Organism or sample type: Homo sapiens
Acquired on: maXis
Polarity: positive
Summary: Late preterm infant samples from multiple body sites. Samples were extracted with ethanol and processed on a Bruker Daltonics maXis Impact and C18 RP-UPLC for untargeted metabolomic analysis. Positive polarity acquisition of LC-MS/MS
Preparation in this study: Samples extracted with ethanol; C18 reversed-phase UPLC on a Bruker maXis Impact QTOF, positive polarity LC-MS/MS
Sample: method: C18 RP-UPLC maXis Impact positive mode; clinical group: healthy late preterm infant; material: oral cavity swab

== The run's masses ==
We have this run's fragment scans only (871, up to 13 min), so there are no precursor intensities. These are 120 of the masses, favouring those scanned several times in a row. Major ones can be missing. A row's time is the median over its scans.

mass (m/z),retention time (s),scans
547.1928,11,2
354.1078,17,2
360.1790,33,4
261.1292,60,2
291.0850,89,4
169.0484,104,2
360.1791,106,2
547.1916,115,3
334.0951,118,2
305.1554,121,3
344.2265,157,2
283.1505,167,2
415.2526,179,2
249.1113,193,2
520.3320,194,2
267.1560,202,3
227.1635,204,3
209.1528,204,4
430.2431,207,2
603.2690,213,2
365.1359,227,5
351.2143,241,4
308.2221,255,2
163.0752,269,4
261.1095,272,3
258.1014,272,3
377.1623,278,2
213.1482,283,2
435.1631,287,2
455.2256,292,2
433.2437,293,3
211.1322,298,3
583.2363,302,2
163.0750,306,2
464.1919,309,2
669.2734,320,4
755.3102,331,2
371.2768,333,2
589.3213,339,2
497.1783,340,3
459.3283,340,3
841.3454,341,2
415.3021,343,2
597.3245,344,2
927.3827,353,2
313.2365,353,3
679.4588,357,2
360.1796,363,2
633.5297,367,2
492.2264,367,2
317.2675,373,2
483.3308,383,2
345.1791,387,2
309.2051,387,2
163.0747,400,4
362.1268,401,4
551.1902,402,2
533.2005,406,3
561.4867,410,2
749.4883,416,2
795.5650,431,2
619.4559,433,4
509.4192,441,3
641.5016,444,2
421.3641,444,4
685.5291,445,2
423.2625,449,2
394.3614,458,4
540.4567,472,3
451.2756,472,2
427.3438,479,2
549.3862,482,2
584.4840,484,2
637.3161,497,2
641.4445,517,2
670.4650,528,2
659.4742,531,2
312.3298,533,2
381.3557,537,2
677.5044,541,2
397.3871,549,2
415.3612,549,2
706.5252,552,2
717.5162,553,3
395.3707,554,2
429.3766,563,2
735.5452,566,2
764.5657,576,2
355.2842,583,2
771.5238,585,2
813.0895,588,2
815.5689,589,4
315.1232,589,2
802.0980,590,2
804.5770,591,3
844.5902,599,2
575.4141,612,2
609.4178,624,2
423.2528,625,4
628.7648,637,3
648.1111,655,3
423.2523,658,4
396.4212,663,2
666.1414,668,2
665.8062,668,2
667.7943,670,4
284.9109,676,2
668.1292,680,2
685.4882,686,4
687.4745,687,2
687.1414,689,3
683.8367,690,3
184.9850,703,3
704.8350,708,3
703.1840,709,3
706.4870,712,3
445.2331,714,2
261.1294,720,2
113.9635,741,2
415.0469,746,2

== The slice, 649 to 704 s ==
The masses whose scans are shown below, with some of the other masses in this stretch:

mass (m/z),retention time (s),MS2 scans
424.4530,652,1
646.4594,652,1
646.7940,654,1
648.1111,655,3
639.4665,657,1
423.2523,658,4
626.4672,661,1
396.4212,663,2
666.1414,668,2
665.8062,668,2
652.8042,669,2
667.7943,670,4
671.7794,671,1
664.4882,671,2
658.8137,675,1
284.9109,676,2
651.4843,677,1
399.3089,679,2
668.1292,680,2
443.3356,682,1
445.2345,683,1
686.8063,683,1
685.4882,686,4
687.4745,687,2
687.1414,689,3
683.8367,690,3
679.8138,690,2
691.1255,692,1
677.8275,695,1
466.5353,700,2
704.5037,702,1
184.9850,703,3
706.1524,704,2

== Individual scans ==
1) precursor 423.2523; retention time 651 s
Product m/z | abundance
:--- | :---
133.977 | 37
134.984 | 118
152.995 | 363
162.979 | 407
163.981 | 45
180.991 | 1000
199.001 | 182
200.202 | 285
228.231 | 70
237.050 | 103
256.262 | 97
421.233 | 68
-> [M+H]+ of C20H39O7P; best candidate, uncertain: dibutyl 2-dibutoxyphosphorylbutanedioate, CCCCOC(=O)CC(C(=O)OCCCC)P(=O)(OCCCC)OCCCC.
Peak assignments: 237.050: C8H14O6P+ | 180.991: C4H6O6P+ | 162.979: C4H4O5P+ | 152.995: C3H6O5P+ | 134.984: C3H4O4P+
Chance of each structure for C20H39O7P [M+H]+: dibutyl 2-dibutoxyphosphorylbutanedioate, CCCCOC(=O)CC(C(=O)OCCCC)P(=O)(OCCCC)OCCCC: 62% | not listed: 38%

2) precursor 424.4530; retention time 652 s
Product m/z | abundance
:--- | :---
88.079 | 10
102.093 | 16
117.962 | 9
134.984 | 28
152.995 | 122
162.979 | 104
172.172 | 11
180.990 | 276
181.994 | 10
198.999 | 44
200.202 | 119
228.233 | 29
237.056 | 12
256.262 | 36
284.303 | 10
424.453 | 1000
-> Ion formula probably C28H58NO+. A better scan would help confirm this.

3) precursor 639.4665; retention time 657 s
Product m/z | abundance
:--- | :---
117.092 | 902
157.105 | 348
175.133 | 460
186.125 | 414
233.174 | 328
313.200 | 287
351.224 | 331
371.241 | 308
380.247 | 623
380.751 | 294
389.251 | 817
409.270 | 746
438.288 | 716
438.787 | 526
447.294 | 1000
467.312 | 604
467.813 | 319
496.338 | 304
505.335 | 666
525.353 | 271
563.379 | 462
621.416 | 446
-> By mass alone: 117.092 C6H13O2+. No confident formula. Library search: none.

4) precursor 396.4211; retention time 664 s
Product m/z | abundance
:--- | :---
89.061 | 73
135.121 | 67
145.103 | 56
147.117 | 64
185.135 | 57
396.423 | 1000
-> Ion formula probably C26H54NO+. A better scan would help confirm this.

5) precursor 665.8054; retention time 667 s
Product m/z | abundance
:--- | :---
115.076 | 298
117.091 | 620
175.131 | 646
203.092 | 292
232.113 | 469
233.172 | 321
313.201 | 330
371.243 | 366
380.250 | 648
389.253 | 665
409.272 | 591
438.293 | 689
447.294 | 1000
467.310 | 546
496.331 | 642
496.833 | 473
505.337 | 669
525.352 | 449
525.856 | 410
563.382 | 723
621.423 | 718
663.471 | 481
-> By mass alone: 115.076 C6H11O2+. No confident formula. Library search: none.

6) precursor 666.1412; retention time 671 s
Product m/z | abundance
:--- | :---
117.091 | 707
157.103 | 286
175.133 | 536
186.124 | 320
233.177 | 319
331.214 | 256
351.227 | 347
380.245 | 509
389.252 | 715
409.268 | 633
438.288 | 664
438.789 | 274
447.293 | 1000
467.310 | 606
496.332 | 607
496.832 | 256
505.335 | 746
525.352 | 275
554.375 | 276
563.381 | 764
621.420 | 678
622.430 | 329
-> No confident formula. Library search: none.

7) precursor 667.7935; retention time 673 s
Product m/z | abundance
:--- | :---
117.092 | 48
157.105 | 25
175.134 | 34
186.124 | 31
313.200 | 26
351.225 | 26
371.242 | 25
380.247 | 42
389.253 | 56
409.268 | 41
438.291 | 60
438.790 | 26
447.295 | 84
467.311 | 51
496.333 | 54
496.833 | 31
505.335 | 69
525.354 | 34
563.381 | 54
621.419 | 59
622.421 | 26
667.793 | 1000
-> By mass alone: 117.092 C6H13O2+. No confident formula. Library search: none.

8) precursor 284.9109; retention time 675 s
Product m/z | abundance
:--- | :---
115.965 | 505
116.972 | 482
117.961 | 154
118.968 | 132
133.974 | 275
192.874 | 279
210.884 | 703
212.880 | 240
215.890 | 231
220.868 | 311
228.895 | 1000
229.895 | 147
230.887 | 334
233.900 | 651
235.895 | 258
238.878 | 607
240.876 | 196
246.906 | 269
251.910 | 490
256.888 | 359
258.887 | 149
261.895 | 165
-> Likely inorganic or metal-containing ion.

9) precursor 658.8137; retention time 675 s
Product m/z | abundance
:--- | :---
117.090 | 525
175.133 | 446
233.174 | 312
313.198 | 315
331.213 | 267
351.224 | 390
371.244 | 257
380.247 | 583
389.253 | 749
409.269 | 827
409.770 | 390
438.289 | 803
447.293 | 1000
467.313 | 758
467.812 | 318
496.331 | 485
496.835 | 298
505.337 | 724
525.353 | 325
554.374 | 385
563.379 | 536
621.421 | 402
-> No confident formula. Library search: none.

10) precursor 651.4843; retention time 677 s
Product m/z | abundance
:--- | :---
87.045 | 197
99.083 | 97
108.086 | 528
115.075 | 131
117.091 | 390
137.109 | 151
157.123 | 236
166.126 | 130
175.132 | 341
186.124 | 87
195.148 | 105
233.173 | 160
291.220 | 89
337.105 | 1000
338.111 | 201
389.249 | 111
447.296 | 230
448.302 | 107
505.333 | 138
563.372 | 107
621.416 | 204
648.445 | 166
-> By mass alone: 157.123 C9H17O2+, 87.045 C4H7O2+. No confident formula. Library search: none.

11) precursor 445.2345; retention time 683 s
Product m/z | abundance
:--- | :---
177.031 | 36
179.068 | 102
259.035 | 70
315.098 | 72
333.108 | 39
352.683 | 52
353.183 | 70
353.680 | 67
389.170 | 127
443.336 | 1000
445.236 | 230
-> Ion formula probably C20H39NaO7P+. Some main peaks are unassigned, so the spectrum may be mixed.

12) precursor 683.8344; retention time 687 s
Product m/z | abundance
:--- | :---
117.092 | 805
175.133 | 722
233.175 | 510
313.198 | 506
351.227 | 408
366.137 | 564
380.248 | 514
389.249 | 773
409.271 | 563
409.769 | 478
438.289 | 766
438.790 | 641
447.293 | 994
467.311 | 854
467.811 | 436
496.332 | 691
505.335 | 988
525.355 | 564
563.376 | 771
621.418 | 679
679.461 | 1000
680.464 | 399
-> By mass alone: 117.092 C6H13O2+. No confident formula. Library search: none.

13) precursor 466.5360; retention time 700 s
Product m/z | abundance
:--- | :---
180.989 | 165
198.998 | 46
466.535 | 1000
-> Ion formula probably C32H68N+. A better scan would help confirm this.

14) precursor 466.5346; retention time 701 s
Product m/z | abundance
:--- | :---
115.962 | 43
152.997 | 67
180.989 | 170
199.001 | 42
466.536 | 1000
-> Ion formula probably C32H68N+. A better scan would help confirm this.

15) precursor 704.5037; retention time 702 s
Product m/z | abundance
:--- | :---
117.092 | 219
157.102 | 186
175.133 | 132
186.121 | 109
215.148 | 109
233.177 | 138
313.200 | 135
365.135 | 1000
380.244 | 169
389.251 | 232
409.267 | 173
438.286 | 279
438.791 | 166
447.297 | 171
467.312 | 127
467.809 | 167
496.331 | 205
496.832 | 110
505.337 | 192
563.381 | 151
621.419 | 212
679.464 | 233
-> By mass alone: 157.102 C12H13+, 117.092 C6H13O2+. No confident formula. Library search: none.

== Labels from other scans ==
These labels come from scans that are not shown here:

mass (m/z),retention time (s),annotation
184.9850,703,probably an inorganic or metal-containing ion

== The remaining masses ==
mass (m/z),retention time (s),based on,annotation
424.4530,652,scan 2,tentatively C28H58NO+
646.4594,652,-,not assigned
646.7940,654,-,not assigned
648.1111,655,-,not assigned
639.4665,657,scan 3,not assigned
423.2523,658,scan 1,"tentatively dibutyl 2-dibutoxyphosphorylbutanedioate, C20H39O7P [M+H]+, usually a lab contaminant"
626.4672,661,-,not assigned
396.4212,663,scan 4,tentatively C26H54NO+
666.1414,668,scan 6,not assigned
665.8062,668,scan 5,not assigned
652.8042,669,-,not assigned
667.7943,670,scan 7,not assigned
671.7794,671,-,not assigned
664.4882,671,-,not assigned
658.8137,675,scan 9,not assigned
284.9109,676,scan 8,probably an inorganic or metal-containing ion
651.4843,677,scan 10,not assigned
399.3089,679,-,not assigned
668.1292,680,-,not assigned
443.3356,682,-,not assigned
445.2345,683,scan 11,tentatively C20H39NaO7P+ (the spectrum may be mixed)
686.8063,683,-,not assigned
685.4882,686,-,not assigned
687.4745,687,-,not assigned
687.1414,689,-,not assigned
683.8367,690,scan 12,not assigned
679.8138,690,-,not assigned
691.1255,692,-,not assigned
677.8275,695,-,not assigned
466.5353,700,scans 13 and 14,tentatively C32H68N+
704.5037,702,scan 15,not assigned
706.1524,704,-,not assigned